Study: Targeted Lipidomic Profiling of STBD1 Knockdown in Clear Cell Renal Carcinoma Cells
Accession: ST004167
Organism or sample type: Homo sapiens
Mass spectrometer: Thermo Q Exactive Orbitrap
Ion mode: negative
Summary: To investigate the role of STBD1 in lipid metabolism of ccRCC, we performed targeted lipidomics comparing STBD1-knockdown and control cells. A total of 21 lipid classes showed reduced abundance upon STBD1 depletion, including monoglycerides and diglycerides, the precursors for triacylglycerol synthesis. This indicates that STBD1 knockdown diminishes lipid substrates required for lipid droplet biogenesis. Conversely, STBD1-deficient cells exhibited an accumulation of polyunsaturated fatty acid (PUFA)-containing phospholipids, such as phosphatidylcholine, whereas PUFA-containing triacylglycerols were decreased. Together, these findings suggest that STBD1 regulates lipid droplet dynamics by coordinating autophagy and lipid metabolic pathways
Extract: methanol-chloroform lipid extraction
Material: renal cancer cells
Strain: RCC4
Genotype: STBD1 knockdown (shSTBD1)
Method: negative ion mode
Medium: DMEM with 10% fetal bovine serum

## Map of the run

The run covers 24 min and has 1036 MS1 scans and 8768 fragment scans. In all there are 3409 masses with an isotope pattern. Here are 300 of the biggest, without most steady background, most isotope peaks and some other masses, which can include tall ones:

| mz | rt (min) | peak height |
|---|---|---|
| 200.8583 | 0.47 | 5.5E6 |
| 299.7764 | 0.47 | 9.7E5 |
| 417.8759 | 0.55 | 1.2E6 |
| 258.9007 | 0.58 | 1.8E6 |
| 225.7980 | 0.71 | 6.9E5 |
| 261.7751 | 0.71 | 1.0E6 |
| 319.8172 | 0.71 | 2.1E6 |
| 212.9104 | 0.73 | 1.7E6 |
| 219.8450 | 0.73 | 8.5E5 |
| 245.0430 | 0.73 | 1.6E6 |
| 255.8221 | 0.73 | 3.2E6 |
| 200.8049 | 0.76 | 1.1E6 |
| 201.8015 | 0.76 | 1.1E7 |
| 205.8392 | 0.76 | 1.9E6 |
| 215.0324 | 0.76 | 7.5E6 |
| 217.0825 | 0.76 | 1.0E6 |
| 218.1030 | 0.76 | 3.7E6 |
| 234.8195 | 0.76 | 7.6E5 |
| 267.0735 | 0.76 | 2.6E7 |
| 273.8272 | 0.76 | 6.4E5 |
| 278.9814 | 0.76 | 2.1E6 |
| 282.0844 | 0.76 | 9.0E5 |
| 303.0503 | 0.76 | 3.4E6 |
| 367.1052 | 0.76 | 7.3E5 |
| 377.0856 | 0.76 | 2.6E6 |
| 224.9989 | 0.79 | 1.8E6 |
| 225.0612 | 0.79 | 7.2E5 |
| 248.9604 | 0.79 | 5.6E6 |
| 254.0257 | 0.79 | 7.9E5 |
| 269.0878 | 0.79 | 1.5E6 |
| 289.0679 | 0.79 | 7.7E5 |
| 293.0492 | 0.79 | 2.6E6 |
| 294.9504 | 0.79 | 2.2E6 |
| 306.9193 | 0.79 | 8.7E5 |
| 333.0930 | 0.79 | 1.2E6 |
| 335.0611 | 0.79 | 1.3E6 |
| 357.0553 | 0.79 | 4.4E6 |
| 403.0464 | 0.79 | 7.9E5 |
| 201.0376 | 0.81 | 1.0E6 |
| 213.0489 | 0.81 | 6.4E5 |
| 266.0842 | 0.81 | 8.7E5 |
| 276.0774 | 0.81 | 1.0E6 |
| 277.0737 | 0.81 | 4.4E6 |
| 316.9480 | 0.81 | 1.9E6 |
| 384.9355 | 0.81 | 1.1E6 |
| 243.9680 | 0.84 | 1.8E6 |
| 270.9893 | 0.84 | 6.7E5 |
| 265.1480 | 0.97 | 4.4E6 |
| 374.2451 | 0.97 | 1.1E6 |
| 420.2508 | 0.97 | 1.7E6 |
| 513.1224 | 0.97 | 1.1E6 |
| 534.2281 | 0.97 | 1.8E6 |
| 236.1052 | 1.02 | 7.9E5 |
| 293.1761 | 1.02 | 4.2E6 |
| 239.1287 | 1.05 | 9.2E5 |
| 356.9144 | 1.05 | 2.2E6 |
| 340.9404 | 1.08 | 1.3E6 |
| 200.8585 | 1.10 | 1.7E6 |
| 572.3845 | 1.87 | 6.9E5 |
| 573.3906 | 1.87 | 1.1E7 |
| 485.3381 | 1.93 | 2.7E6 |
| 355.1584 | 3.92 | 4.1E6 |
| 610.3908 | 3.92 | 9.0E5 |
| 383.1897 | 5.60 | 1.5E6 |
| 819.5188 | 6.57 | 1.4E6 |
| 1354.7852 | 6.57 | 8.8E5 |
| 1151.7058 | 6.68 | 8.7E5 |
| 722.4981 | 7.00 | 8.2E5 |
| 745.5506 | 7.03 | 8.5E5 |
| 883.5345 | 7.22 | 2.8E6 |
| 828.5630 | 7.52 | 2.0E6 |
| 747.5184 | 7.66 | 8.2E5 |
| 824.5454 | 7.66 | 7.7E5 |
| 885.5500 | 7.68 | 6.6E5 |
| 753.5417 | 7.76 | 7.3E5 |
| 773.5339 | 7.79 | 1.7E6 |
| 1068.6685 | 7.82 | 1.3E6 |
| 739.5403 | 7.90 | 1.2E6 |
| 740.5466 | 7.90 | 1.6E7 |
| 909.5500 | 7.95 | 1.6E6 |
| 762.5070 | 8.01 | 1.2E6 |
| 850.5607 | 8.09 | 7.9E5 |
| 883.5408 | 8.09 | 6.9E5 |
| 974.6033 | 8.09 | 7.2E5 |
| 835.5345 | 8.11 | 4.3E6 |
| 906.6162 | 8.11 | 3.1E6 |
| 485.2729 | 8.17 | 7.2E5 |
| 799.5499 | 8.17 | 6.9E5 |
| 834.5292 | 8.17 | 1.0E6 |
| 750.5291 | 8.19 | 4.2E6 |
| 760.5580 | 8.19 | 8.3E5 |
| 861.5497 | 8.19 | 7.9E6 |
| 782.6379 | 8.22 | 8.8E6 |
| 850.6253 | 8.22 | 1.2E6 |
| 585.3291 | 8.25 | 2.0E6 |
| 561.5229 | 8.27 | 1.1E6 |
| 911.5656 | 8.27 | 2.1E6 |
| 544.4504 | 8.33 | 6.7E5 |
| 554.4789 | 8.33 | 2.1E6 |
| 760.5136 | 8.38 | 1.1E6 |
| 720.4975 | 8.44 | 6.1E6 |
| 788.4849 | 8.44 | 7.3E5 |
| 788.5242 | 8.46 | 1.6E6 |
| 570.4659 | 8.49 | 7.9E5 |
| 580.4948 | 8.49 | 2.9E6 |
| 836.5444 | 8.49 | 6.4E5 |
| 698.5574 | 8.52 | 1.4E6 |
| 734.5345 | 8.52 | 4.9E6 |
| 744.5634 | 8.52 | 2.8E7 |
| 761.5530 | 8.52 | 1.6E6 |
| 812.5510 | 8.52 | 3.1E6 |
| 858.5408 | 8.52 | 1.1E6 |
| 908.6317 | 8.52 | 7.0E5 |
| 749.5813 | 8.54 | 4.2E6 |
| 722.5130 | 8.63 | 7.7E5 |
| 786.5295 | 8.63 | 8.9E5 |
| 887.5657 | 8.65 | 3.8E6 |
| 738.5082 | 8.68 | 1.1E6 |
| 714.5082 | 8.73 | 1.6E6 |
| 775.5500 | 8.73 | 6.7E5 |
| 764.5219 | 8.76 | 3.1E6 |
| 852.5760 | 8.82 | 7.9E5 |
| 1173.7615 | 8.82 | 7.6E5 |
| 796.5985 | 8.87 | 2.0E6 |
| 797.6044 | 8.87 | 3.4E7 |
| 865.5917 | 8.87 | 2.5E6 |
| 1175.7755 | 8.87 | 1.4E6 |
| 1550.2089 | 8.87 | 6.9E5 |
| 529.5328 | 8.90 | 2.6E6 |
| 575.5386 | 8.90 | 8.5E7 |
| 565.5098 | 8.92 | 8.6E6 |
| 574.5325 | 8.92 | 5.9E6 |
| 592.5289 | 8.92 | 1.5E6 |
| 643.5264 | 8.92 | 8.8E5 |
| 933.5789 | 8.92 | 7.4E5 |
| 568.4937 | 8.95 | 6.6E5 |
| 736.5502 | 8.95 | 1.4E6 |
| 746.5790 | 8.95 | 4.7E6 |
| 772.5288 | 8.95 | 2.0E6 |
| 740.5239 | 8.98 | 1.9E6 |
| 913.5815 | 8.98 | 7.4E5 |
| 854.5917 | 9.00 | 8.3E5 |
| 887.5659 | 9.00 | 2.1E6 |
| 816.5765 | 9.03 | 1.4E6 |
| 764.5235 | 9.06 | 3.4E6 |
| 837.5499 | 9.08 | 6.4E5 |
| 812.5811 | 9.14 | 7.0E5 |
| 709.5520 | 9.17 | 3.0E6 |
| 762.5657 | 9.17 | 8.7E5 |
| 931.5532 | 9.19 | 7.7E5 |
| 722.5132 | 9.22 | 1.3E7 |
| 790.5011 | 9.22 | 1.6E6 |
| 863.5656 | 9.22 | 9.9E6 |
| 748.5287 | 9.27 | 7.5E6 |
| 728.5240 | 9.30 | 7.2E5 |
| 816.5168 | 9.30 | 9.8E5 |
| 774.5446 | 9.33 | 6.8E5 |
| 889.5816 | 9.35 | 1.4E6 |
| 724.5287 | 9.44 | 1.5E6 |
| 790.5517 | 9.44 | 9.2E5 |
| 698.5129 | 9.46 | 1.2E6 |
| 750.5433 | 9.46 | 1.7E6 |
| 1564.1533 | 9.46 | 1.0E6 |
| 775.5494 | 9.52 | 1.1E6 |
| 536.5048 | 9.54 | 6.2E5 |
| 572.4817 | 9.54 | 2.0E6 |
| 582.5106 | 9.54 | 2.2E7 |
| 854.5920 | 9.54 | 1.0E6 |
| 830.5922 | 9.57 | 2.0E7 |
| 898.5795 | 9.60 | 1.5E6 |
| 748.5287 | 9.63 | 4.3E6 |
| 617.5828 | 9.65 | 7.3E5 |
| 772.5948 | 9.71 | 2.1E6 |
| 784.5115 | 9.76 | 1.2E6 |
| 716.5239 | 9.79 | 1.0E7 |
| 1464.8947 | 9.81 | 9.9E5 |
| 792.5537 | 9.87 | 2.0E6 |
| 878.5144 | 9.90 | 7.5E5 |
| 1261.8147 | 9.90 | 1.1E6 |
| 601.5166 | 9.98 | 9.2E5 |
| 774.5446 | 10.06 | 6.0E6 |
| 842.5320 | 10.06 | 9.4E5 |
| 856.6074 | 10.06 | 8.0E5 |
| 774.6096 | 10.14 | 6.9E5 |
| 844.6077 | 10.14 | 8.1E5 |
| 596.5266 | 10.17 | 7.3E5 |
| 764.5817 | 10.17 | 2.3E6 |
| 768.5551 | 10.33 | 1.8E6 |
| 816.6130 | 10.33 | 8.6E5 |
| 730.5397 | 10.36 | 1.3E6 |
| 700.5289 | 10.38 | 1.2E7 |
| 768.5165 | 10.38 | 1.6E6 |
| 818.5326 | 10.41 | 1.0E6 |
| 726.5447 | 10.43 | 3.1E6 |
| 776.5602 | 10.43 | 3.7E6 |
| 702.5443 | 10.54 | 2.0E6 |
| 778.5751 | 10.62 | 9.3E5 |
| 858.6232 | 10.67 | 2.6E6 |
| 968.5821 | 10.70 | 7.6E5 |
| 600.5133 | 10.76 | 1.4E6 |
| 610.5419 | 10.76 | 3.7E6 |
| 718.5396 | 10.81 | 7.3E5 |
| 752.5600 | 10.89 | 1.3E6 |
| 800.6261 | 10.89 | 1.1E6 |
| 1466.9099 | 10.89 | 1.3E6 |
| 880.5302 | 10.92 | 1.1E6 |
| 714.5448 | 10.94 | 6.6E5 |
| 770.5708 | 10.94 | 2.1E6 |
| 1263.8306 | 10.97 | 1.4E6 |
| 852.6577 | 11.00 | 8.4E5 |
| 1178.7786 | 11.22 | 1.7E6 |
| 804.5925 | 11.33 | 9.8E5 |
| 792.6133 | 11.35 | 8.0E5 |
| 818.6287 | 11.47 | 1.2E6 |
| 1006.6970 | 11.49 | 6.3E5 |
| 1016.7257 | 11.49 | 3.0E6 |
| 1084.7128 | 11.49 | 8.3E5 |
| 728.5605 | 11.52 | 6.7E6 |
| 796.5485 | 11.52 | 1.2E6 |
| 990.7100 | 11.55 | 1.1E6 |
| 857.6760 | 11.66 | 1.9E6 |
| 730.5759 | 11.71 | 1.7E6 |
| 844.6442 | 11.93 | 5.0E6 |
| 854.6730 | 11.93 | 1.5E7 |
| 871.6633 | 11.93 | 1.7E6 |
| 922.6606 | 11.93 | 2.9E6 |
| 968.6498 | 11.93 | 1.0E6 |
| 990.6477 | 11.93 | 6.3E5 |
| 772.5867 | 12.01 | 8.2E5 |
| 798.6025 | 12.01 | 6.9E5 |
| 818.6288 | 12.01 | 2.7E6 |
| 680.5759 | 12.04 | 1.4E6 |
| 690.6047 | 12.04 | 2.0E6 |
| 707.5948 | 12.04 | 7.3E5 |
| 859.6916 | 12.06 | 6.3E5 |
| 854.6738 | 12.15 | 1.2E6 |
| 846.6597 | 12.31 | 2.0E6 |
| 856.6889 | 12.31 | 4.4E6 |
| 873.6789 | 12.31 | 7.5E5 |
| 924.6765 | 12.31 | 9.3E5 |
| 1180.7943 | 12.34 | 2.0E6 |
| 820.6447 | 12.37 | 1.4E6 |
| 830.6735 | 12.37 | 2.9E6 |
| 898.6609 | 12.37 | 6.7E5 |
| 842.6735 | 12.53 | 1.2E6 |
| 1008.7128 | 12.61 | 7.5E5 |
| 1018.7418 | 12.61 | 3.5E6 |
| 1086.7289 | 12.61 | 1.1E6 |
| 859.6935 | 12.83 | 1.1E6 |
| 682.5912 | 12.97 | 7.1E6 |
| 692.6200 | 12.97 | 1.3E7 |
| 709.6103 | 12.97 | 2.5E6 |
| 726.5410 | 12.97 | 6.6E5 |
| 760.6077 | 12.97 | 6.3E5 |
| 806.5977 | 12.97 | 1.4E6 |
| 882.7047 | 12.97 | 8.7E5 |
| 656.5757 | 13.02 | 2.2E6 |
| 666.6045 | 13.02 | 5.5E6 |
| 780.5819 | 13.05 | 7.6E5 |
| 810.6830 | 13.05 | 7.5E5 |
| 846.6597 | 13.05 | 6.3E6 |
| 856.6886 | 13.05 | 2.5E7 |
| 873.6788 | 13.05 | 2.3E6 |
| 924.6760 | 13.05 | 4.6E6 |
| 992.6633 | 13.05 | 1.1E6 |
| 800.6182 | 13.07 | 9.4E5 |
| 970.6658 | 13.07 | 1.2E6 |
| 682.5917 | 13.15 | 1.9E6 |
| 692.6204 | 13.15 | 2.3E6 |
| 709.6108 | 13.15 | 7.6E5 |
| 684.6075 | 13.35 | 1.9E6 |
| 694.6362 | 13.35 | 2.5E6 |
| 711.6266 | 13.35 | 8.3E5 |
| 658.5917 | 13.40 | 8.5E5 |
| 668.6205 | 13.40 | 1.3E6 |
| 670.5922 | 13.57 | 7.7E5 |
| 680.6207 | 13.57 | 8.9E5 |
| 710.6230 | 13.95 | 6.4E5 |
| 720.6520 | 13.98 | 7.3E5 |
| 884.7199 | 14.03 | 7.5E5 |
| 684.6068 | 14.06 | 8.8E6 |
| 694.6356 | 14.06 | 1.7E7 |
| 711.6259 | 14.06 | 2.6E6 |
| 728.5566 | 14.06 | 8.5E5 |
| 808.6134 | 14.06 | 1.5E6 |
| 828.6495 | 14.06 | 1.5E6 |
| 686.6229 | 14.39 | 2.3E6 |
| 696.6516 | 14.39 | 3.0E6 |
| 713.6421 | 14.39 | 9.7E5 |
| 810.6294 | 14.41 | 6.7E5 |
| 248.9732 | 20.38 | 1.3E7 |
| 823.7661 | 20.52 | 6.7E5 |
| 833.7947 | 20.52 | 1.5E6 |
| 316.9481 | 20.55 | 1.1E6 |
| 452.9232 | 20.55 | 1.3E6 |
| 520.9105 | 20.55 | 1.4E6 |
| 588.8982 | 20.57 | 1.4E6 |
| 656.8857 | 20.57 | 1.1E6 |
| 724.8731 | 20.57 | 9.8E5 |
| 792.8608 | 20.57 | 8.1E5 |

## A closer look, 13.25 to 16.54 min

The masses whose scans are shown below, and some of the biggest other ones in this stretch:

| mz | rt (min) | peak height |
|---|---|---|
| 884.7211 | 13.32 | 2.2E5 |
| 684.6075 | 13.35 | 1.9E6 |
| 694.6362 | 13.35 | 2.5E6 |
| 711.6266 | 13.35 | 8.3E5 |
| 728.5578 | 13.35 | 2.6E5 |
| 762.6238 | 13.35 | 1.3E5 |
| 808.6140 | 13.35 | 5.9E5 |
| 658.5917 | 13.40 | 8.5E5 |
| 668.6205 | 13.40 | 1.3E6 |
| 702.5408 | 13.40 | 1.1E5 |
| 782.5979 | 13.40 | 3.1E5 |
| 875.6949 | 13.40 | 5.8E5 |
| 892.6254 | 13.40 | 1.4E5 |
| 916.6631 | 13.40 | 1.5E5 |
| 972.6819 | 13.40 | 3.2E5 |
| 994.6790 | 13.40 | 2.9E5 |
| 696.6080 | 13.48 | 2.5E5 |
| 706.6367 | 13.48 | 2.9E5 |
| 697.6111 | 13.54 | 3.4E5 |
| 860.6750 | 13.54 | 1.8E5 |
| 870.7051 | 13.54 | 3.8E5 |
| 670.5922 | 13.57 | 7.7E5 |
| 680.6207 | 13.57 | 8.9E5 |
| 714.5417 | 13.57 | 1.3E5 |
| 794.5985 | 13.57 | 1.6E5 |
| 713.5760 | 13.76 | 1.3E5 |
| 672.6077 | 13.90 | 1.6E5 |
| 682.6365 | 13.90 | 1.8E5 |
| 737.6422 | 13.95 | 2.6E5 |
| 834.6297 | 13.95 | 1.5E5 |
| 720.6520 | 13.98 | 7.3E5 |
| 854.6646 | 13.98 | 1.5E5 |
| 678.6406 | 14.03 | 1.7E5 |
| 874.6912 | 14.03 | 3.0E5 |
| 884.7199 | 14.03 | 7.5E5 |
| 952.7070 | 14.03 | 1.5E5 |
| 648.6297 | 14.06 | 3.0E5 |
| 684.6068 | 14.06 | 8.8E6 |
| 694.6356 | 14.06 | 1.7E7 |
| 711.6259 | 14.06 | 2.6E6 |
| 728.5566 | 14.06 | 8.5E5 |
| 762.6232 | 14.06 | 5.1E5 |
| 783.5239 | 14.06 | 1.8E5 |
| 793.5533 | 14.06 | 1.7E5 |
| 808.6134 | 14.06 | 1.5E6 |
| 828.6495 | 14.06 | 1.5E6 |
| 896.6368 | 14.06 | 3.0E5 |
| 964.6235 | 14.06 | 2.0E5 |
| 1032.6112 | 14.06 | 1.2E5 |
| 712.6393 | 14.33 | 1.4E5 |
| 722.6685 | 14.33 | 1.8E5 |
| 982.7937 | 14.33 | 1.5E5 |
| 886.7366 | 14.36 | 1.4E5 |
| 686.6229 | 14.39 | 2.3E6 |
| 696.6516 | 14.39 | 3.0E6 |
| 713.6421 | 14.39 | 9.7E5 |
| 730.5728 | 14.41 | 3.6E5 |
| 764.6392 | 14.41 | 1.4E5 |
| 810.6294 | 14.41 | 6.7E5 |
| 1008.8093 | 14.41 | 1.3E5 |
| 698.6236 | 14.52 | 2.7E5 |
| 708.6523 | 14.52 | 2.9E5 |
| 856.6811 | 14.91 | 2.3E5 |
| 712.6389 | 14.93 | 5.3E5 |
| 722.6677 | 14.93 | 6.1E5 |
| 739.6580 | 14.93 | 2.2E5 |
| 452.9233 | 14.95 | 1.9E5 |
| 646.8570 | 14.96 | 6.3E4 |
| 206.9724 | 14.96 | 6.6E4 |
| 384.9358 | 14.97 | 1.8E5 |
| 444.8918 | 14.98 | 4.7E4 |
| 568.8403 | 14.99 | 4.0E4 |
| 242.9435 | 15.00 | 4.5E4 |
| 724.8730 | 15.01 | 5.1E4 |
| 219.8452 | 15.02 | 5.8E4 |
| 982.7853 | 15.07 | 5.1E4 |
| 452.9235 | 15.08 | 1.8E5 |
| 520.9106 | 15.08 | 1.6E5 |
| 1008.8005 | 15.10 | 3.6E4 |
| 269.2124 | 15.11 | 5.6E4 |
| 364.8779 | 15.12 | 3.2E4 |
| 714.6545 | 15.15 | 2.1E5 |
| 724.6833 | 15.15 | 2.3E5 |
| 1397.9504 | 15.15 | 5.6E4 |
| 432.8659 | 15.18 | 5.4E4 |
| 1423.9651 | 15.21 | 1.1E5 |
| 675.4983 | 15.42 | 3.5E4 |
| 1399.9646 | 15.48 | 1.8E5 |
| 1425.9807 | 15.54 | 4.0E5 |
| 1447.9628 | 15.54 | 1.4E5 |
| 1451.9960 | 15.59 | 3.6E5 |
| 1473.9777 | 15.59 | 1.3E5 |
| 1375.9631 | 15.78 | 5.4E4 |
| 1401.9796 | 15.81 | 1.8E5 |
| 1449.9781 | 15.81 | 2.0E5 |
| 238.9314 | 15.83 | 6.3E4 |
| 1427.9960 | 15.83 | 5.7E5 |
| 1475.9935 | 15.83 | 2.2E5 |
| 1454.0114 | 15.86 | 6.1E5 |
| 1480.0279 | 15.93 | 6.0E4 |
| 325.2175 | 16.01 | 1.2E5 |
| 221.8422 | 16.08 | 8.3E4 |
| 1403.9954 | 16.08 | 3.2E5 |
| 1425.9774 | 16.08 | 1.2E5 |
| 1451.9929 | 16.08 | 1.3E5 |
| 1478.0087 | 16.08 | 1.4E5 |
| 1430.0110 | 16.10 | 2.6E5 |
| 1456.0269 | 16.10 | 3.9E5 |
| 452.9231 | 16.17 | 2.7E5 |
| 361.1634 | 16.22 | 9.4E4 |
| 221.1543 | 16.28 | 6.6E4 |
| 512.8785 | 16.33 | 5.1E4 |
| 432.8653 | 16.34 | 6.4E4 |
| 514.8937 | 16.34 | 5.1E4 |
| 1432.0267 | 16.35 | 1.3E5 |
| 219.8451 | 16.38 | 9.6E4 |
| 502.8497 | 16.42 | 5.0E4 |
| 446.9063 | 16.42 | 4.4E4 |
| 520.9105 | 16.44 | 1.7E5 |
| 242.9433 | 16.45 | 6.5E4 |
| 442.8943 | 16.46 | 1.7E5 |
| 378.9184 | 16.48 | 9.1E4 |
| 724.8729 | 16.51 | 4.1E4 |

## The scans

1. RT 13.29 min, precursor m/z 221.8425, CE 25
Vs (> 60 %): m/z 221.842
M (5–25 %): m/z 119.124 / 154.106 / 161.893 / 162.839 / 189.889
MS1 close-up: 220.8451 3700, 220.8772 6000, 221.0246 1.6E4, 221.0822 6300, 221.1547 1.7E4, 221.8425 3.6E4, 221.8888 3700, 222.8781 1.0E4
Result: Likely inorganic or metal-containing ion. (p = 0.65)

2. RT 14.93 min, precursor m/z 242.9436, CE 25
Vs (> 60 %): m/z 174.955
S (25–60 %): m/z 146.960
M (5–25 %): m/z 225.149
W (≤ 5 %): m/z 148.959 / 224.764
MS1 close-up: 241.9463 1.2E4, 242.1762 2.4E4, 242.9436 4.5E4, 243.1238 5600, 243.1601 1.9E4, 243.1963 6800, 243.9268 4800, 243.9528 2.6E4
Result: Likely inorganic or metal-containing ion. A better scan would help confirm this. (p = 0.78)

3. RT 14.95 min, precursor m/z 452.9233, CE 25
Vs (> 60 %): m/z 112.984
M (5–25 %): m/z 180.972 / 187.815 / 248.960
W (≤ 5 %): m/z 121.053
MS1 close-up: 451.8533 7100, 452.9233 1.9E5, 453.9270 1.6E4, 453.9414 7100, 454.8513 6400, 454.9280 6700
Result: Likely inorganic or metal-containing ion. (p = 0.80)

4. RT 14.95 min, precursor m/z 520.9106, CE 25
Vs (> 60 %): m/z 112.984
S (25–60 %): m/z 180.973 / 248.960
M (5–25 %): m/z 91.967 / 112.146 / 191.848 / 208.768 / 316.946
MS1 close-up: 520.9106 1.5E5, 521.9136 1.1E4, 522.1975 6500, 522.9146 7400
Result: Likely inorganic or metal-containing ion. (p = 0.80)

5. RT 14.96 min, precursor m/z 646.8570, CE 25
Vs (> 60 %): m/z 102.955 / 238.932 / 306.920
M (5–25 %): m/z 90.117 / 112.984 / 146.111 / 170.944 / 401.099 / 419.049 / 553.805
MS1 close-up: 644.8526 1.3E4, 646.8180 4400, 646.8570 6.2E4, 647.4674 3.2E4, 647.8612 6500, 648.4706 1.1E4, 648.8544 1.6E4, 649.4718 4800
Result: Likely inorganic or metal-containing ion. (p = 0.80)

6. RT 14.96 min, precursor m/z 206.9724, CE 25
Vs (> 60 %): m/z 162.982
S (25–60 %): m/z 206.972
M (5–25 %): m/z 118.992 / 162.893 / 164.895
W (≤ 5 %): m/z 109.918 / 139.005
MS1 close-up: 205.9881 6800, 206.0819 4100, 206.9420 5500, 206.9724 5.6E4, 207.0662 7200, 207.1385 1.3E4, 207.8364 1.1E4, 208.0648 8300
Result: Likely inorganic or metal-containing ion. (p = 0.80)

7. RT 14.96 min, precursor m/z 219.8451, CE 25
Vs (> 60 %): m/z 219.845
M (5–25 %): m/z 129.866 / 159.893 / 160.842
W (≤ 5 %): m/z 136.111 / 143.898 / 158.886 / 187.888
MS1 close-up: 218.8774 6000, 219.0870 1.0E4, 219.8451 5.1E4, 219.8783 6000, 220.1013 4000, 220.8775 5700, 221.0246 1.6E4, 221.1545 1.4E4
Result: Likely inorganic or metal-containing ion. (p = 0.80)

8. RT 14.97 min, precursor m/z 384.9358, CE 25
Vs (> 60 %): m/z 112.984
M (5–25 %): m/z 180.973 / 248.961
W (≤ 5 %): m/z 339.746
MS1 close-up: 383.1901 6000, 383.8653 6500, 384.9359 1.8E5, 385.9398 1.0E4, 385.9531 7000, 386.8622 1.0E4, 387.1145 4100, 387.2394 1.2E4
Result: Reads as salt cluster ion (C6O6F9Na2-). (p = 0.96)

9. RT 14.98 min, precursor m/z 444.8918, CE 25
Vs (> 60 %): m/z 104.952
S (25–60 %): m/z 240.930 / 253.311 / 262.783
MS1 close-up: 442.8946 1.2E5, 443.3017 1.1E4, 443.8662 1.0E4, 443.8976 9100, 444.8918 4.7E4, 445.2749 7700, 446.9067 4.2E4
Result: Likely inorganic or metal-containing ion. (p = 0.65)

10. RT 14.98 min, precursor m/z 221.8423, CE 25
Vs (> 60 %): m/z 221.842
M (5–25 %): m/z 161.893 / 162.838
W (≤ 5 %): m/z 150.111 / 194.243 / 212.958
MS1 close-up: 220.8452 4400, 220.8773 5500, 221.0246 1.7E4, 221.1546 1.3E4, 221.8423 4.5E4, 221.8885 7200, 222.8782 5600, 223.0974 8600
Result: Likely inorganic or metal-containing ion. (p = 0.65)

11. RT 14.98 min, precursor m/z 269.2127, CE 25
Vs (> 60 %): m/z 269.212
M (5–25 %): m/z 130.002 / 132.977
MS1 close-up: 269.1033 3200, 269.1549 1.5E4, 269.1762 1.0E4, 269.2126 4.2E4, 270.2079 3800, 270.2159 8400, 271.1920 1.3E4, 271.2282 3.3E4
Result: Composition C16H29O3-; not identified further. A better scan would help confirm this.

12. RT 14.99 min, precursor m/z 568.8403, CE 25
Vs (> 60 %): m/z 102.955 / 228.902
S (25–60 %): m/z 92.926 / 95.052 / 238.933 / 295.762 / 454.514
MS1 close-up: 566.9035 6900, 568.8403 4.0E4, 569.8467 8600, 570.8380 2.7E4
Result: Likely inorganic or metal-containing ion. (p = 0.80)

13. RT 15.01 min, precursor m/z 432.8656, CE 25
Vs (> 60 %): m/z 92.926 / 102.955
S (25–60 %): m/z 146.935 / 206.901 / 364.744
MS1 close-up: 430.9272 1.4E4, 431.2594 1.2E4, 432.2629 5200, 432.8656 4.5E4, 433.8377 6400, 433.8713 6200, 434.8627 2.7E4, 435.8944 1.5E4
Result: Likely inorganic or metal-containing ion. (p = 0.65)

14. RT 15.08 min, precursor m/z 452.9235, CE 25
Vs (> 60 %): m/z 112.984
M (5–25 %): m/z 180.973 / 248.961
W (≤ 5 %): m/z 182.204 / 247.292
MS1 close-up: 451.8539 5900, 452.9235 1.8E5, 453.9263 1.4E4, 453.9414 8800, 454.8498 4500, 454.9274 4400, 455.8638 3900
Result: Likely inorganic or metal-containing ion. (p = 0.80)

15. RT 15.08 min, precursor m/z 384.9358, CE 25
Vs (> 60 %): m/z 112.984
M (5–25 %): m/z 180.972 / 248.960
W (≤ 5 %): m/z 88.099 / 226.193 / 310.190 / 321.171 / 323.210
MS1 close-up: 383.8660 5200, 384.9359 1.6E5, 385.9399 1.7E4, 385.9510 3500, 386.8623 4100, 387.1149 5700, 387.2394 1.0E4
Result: Reads as salt cluster ion (C6O6F9Na2-). (p = 0.96)

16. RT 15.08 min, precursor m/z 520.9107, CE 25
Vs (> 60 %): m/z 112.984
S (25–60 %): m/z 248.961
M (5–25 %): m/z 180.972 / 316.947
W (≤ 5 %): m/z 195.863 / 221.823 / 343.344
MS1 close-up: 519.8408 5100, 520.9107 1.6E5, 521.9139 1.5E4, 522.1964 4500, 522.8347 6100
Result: Likely inorganic or metal-containing ion. (p = 0.80)

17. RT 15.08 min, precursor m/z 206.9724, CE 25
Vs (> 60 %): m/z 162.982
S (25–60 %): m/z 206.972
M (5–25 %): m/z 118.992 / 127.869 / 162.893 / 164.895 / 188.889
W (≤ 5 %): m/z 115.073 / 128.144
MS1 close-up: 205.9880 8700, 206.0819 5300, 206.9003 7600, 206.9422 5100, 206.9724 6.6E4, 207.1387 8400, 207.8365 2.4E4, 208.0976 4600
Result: Likely inorganic or metal-containing ion. (p = 0.80)

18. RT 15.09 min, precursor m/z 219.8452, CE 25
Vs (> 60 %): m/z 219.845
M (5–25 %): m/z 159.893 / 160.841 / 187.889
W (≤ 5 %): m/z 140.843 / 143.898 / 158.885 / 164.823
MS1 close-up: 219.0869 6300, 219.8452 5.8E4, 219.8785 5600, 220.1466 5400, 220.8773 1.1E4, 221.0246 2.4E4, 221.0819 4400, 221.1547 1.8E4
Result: Likely inorganic or metal-containing ion. (p = 0.80)

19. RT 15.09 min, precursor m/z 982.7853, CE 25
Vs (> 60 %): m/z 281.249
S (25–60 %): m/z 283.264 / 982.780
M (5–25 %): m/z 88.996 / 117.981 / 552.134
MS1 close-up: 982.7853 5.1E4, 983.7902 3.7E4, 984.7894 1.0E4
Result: [M-H]- of C57H110NO9P; a weak lead is CCCCCCCCC=CCCCCCCCC(=O)OCC(COP(=O)(O)OCCNC(=O)CCCCC)OC(=O)CCCCCCCCCCCCCCCCCCCCCCCCCCC or something close to it. (p = 0.51).
Annotated peaks: 982.780 = C57H109NO9P- precursor; 283.264 = C18H35O2-; 281.249 = C18H33O2-

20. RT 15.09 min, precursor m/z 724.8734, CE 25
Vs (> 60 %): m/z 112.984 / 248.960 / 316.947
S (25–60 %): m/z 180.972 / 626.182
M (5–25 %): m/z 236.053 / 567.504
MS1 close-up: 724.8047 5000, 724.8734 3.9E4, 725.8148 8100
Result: Reads as salt cluster ion (C11H7O18F6Na8-). (p = 0.87)

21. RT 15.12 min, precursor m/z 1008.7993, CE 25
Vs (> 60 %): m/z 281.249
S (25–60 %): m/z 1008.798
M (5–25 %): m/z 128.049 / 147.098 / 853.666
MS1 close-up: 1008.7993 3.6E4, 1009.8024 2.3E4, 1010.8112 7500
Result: C59H111NO9P-; most likely C59H112NO9P as [M-H]-. No structure assigned. A better scan would help confirm this. (p = 0.73).
Annotated peaks: 1008.798 = C59H111NO9P- precursor; 281.249 = C18H33O2-
Ranked candidates for C59H112NO9P [M-H]-: CCCCCCCCC=CCCCCCCCC(=O)OCC(COP(=O)(O)OCCNC(=O)CCCCCCCCCCCCCCCCC)OC(=O)CCCCCCCC=CCCCCCCCC 0.10; CCCCCCC=CCCCCCCCCCC(=O)OCC(COP(=O)(O)OCCNC(=O)CCCCCCCC=CCCCCCCCC)OC(=O)CCCCCCCCCCCCCCCCC 0.06; CCCCCCCCC=CCCCCCCCC(=O)NCCOP(=O)(O)OCC(COC(=O)CCCCCCCC=CCCCCCCCC)OC(=O)CCCCCCCCCCCCCCCCC 0.04; CCCCCCCCC=CCCCCCCCC(=O)NCCOP(=O)(O)OCC(COC(=O)CCCCC=CCCCCCCCCCCC)OC(=O)CCCCCCCCCCCCCCCCC 0.03; CCCCCCC=CCCCCCCCCCC(=O)NCCOP(=O)(O)OCC(COC(=O)CCCCC=CCCCCCCCCCCC)OC(=O)CCCCCCCCCCCCCCCCC 0.03; none of these 0.74

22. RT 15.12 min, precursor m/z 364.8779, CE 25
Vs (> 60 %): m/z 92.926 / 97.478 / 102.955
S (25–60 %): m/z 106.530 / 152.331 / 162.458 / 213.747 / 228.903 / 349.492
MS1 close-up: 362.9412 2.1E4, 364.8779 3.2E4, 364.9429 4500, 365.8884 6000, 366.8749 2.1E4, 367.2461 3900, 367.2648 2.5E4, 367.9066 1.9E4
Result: Likely inorganic or metal-containing ion. A better scan would help confirm this. (p = 0.78)

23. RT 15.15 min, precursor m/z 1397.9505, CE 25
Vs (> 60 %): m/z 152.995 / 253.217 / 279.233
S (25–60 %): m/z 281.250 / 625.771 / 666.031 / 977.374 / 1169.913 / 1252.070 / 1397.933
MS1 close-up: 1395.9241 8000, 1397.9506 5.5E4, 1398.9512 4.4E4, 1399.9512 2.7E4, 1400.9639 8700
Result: Ion formula probably C77H139O17P2-. (p = 0.53).
Annotated peaks: 1397.933 = C77H139O17P2- precursor; 279.233 = C18H31O2-; 253.217 = C16H29O2-; 152.995 = C3H6O5P-

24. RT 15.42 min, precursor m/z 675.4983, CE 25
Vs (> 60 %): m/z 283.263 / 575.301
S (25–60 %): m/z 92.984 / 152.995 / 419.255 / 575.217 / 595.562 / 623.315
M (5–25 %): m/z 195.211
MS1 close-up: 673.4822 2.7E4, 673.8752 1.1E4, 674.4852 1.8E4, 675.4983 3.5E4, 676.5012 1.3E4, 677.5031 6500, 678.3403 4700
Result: Composition C37H72O8P-; not identified further.

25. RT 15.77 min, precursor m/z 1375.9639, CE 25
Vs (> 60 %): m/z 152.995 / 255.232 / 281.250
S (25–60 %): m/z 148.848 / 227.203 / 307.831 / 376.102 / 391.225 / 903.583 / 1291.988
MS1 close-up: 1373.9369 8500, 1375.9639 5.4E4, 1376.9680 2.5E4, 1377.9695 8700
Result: Ion formula probably C75H141O17P2-. A better scan would help confirm this.

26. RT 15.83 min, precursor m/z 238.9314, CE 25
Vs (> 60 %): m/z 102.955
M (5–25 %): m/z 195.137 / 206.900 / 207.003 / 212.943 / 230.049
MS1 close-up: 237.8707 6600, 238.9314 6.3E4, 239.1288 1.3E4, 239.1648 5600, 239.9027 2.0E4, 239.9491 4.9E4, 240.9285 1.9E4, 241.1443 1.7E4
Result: Likely inorganic or metal-containing ion. (p = 0.65)

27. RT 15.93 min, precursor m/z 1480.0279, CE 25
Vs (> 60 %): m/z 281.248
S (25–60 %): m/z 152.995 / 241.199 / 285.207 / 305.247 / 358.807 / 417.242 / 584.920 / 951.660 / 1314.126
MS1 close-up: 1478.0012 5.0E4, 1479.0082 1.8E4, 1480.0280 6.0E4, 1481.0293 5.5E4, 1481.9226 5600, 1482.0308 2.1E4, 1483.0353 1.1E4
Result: Composition C83H149O17P2-; not identified further. (p = 0.91). Likely class: Glycerophospholipids.
Annotated peaks: 417.242 = C28H33O3-; 285.207 = C16H29O4-; 281.248 = C18H33O2-; 152.995 = C3H6O5P-

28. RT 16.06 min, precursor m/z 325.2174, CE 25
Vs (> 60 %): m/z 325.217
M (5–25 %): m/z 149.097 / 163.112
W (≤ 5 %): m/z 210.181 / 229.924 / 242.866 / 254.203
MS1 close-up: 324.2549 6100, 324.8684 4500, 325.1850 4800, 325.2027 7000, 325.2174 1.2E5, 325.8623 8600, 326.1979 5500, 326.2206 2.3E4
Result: Composition C22H29O2-; not identified further. (p = 0.97).
Annotated peaks: 325.217 = C22H29O2- precursor; 254.203 = C19H26-•; 163.112 = C11H15O- loss of C11H14O; 149.097 = C10H13O- loss of C12H16O

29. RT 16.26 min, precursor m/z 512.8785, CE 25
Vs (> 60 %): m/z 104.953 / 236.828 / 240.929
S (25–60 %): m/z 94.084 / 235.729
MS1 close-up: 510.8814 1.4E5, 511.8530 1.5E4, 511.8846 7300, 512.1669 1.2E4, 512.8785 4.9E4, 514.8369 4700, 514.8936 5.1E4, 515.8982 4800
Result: Likely inorganic or metal-containing ion. (p = 0.65)

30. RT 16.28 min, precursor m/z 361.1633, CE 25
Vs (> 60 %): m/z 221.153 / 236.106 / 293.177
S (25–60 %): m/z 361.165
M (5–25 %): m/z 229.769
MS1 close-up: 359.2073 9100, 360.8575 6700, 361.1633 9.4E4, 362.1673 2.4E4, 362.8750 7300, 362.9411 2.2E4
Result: Composition C18H26NaO6-; not identified further. This ion alone may not settle the call.

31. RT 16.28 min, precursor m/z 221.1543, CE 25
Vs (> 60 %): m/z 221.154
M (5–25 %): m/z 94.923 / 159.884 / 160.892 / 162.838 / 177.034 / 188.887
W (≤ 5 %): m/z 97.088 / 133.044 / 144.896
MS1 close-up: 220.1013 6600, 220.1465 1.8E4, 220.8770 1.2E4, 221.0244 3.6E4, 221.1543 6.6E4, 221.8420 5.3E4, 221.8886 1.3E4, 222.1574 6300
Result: Likely inorganic or metal-containing ion. A better scan would help confirm this. (p = 0.78)

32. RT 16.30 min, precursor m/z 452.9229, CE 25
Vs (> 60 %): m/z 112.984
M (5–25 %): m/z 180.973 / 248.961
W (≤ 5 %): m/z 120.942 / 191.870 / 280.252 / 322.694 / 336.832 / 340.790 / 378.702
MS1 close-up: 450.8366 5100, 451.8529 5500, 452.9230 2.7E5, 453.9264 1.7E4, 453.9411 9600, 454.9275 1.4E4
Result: Likely inorganic or metal-containing ion. (p = 0.80)

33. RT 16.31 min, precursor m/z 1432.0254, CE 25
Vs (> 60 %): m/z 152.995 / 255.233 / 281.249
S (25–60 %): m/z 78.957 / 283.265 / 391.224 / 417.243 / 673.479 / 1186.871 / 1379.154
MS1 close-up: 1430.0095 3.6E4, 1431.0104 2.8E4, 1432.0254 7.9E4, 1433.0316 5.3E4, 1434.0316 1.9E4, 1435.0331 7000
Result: Ion formula probably C79H149O17P2-. A better scan would help confirm this. (p = 0.70).
Annotated peaks: 417.243 = C28H33O3-; 283.265 = C18H35O2-; 281.249 = C18H33O2-; 255.233 = C16H31O2-; 152.995 = C3H6O5P-

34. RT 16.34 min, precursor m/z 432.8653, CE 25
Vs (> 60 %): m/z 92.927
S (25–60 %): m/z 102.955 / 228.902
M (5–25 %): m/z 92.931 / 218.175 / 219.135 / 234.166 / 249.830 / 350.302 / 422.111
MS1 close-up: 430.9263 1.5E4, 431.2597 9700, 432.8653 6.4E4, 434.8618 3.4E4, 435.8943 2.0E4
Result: Likely inorganic or metal-containing ion. (p = 0.80)

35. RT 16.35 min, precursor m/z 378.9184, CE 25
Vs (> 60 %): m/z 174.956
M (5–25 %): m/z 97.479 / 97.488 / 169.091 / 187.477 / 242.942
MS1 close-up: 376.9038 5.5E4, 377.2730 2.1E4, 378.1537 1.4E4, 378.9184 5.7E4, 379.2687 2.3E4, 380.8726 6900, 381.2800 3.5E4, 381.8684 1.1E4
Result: Likely inorganic or metal-containing ion. A better scan would help confirm this. (p = 0.78)

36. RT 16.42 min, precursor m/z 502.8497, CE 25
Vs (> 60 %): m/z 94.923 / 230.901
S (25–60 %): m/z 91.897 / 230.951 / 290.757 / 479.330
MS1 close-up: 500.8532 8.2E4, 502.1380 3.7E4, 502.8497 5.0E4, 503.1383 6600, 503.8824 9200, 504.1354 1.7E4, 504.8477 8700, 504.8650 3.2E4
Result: Likely inorganic or metal-containing ion. (p = 0.65)

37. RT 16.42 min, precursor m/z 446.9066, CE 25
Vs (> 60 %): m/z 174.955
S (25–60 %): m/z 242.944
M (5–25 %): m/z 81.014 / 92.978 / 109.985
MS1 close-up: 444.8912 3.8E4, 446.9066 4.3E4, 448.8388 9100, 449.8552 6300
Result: Likely inorganic or metal-containing ion. (p = 0.65)

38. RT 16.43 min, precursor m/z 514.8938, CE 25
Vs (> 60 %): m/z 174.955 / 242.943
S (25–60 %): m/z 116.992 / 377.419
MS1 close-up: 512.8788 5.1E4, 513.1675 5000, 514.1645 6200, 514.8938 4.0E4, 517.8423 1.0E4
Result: Likely inorganic or metal-containing ion. (p = 0.65)

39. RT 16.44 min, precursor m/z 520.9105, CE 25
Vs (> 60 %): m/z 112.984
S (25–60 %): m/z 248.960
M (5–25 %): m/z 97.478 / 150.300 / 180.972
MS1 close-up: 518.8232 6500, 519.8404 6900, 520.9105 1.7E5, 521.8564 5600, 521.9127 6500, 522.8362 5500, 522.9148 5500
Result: Likely inorganic or metal-containing ion. (p = 0.80)

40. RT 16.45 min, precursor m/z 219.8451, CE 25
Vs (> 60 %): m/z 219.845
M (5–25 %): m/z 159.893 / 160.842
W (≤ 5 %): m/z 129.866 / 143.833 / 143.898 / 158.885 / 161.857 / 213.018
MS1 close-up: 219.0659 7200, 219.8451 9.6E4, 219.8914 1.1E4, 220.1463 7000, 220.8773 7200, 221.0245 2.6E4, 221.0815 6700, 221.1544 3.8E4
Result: Likely inorganic or metal-containing ion. (p = 0.80)

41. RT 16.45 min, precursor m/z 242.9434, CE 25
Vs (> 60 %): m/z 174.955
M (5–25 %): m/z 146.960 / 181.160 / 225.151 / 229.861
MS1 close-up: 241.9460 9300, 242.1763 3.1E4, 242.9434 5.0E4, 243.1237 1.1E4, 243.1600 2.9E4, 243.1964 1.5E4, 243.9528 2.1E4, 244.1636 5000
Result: Likely inorganic or metal-containing ion. A better scan would help confirm this. (p = 0.78) The spectrum may be mixed.

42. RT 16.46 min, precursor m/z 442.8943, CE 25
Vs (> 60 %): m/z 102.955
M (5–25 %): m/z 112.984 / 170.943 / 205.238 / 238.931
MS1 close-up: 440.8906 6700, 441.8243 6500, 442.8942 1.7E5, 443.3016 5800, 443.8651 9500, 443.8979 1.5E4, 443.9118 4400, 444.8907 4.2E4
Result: Likely inorganic or metal-containing ion. (p = 0.80)

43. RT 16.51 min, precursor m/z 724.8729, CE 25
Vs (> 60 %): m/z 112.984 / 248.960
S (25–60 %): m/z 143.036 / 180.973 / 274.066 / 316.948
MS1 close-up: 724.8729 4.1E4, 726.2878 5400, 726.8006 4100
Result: Reads as salt cluster ion (C11H7O18F6Na8-). (p = 0.87)

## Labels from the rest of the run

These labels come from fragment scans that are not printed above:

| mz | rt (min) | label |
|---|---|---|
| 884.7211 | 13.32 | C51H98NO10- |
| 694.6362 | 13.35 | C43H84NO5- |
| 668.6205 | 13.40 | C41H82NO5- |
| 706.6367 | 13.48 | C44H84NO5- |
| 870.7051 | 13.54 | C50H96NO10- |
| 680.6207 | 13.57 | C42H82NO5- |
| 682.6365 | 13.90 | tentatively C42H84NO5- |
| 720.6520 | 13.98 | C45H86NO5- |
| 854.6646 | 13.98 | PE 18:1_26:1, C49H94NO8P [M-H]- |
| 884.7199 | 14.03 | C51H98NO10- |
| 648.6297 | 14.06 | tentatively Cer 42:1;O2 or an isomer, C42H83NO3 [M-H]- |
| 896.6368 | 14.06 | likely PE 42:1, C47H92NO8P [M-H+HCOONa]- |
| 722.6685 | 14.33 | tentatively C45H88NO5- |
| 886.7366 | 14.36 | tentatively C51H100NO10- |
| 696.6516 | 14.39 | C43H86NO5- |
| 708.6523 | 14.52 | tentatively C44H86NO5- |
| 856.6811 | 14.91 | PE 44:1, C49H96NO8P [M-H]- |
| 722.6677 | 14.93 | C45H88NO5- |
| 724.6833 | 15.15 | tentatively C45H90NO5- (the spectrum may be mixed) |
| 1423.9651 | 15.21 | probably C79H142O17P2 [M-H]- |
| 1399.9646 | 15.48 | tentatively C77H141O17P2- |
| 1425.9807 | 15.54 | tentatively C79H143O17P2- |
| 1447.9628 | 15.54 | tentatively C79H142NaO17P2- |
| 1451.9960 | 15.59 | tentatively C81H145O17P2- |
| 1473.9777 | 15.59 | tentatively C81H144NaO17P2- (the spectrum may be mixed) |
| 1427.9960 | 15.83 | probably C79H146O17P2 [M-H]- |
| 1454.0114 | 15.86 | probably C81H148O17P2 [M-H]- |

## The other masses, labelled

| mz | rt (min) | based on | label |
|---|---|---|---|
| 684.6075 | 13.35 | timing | probably [M+Cl]- of the molecule that gives 694.6362 (C42H83NO3) |
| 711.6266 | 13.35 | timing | probably [M+NO3]- of the molecule that gives 694.6362 (C42H83NO3) |
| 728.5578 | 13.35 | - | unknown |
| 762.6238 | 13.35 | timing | probably [M+HCOO+HCOONa]- of the molecule that gives 694.6362 (C42H83NO3) |
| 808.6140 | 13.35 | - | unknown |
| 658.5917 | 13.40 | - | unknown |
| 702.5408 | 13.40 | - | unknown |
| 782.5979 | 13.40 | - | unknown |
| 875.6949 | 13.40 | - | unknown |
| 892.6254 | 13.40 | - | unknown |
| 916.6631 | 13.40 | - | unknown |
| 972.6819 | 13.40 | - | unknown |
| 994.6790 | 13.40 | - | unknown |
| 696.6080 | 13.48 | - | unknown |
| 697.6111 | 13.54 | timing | probably [M+NO3]- of the molecule that gives 680.6207 (C41H81NO3) |
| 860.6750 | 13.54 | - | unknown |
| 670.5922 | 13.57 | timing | probably [M+Cl]- of the molecule that gives 680.6207 (C41H81NO3) |
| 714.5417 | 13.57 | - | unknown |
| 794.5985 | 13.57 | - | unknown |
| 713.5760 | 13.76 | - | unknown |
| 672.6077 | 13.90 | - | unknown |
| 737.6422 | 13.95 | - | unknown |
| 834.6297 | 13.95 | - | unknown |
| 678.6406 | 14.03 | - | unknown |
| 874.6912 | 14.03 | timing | probably [M+Cl]- of the molecule that gives 884.7199 (C50H97NO8) |
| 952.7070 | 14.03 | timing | probably [M+HCOO+HCOONa]- of the molecule that gives 884.7199 (C50H97NO8) |
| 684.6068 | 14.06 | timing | probably [M+Cl]- of the molecule that gives 648.6297 (tentatively Cer 42:1;O2 or an isomer) |
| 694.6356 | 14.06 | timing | probably [M+HCOO]- of the molecule that gives 648.6297 (tentatively Cer 42:1;O2 or an isomer) |
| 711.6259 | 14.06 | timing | probably [M+NO3]- of the molecule that gives 648.6297 (tentatively Cer 42:1;O2 or an isomer) |
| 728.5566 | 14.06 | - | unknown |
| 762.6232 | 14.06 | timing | probably [M+CF3COO]- of the molecule that gives 648.6297 (tentatively Cer 42:1;O2 or an isomer) |
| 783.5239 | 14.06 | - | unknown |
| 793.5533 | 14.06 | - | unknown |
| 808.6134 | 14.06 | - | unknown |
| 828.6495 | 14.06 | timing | probably [M-H]- of the molecule that gives 896.6368 (likely PE 42:1) |
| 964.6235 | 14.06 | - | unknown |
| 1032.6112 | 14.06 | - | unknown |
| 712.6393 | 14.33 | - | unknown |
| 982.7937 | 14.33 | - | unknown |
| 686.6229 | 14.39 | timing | probably [M+Cl]- of the molecule that gives 696.6516 (C42H85NO3) |
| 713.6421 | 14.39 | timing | probably [M+NO3]- of the molecule that gives 696.6516 (C42H85NO3) |
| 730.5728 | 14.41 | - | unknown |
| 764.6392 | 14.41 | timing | probably [M+HCOO+HCOONa]- of the molecule that gives 696.6516 (C42H85NO3) |
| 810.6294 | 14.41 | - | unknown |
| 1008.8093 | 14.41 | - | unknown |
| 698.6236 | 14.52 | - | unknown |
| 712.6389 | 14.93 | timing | probably [M+Cl]- of the molecule that gives 722.6677 (C44H87NO3) |
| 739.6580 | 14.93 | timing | probably [M+NO3]- of the molecule that gives 722.6677 (C44H87NO3) |
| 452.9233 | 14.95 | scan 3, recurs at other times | probably an inorganic or metal-containing ion (perhaps background, or a peak's tail) |
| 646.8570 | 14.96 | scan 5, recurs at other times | probably an inorganic or metal-containing ion (perhaps background, or a peak's tail) |
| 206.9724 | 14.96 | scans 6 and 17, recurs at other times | probably an inorganic or metal-containing ion (perhaps background, or a peak's tail) |
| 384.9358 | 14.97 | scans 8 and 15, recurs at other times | probably a salt cluster ion (perhaps background, or a peak's tail) |
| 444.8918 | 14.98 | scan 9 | probably an inorganic or metal-containing ion |
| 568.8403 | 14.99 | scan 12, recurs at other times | probably an inorganic or metal-containing ion (perhaps background, or a peak's tail) |
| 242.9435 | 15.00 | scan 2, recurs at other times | probably an inorganic or metal-containing ion (perhaps background, or a peak's tail) |
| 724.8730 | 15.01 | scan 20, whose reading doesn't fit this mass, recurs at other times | unknown (perhaps background, or a peak's tail) |
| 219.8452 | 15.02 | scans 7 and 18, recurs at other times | probably an inorganic or metal-containing ion (perhaps background, or a peak's tail) |
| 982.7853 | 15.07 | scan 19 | tentatively CCCCCCCCC=CCCCCCCCC(=O)OCC(COP(=O)(O)OCCNC(=O)CCCCC)OC(=O)CCCCCCCCCCCCCCCCCCCCCCCCCCC or an isomer, C57H110NO9P [M-H]- |
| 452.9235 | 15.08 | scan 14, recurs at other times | probably an inorganic or metal-containing ion (perhaps background, or a peak's tail) |
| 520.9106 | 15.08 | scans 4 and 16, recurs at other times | probably an inorganic or metal-containing ion (perhaps background, or a peak's tail) |
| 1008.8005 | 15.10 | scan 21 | probably C59H112NO9P [M-H]- |
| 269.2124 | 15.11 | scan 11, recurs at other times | probably C16H29O3- (perhaps background, or a peak's tail) |
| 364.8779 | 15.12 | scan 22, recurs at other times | probably an inorganic or metal-containing ion (perhaps background, or a peak's tail) |
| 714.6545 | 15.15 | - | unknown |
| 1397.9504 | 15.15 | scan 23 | tentatively C77H139O17P2- |
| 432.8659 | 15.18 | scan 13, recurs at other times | probably an inorganic or metal-containing ion (perhaps background, or a peak's tail) |
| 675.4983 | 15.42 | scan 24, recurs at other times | probably C37H72O8P- (perhaps background, or a peak's tail) |
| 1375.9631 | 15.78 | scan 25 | tentatively C75H141O17P2- |
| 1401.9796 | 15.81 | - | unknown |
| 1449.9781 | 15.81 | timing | probably [M+Na-2H]- of the molecule that gives 1427.9960 (C79H146O17P2) |
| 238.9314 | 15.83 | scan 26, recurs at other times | probably an inorganic or metal-containing ion (perhaps background, or a peak's tail) |
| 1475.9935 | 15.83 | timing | probably [M+Na-2H]- of the molecule that gives 1454.0114 (C81H148O17P2) |
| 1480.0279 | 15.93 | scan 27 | C83H149O17P2- |
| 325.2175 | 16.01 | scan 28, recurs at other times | C22H29O2- (perhaps background, or a peak's tail) |
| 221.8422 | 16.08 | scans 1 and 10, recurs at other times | probably an inorganic or metal-containing ion (perhaps background, or a peak's tail) |
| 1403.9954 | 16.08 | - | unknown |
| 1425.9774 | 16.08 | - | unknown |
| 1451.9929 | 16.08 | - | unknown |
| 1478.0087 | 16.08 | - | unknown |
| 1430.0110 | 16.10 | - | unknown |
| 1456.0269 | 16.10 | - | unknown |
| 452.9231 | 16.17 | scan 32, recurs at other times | probably an inorganic or metal-containing ion (perhaps background, or a peak's tail) |
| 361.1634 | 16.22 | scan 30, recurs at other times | probably C18H26NaO6- (perhaps background, or a peak's tail) |
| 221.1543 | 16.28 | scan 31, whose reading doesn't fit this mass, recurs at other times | unknown (perhaps background, or a peak's tail) |
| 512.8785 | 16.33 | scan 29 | probably an inorganic or metal-containing ion |
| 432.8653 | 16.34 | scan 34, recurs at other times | probably an inorganic or metal-containing ion (perhaps background, or a peak's tail) |
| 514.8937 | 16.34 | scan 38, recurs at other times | probably an inorganic or metal-containing ion (perhaps background, or a peak's tail) |
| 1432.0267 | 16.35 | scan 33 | tentatively C79H149O17P2- |
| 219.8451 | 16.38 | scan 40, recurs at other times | probably an inorganic or metal-containing ion (perhaps background, or a peak's tail) |
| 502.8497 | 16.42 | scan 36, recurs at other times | probably an inorganic or metal-containing ion (perhaps background, or a peak's tail) |
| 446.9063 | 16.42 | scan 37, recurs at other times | probably an inorganic or metal-containing ion (perhaps background, or a peak's tail) |
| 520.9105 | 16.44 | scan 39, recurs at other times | probably an inorganic or metal-containing ion (perhaps background, or a peak's tail) |
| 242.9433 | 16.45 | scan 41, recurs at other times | probably an inorganic or metal-containing ion (perhaps background, or a peak's tail) |
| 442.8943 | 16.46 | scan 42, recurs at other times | probably an inorganic or metal-containing ion (perhaps background, or a peak's tail) |
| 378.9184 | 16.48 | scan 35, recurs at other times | probably an inorganic or metal-containing ion (perhaps background, or a peak's tail) |
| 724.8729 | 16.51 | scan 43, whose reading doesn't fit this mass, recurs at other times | unknown (perhaps background, or a peak's tail) |

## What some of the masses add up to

- At 13.35 min, 4 masses probably come from one molecule, C42H83NO3: 694.6362 [M+HCOO]-, 684.6075 [M+Cl]-, 711.6266 [M+NO3]- and 762.6238 [M+HCOO+HCOONa]-.
- At 13.57 min, 3 masses probably come from one molecule, C41H81NO3: 680.6207 [M+HCOO]-, 670.5922 [M+Cl]- and 697.6111 [M+NO3]-.
- At 14.03 min, 3 masses probably come from one molecule, C50H97NO8: 884.7199 [M+HCOO]-, 874.6912 [M+Cl]- and 952.7070 [M+HCOO+HCOONa]-.
- At 14.06 min, 2 masses probably come from one molecule, likely PE 42:1 (C47H92NO8P): 896.6368 [M-H+HCOONa]- and 828.6495 [M-H]-.
- At 14.06 min, 5 masses probably come from one molecule, tentatively Cer 42:1;O2 or an isomer (C42H83NO3): 648.6297 [M-H]-, 694.6356 [M+HCOO]-, 684.6068 [M+Cl]-, 711.6259 [M+NO3]- and 762.6232 [M+CF3COO]-.
- At 14.39 min, 4 masses probably come from one molecule, C42H85NO3: 696.6516 [M+HCOO]-, 686.6229 [M+Cl]-, 713.6421 [M+NO3]- and 764.6392 [M+HCOO+HCOONa]-.
- At 14.93 min, 3 masses probably come from one molecule, C44H87NO3: 722.6677 [M+HCOO]-, 712.6389 [M+Cl]- and 739.6580 [M+NO3]-.
- At 15.83 min, 2 masses probably come from one molecule, C79H146O17P2: 1427.9960 [M-H]- and 1449.9781 [M+Na-2H]-.
- At 15.86 min, 2 masses probably come from one molecule, C81H148O17P2: 1454.0114 [M-H]- and 1475.9935 [M+Na-2H]-.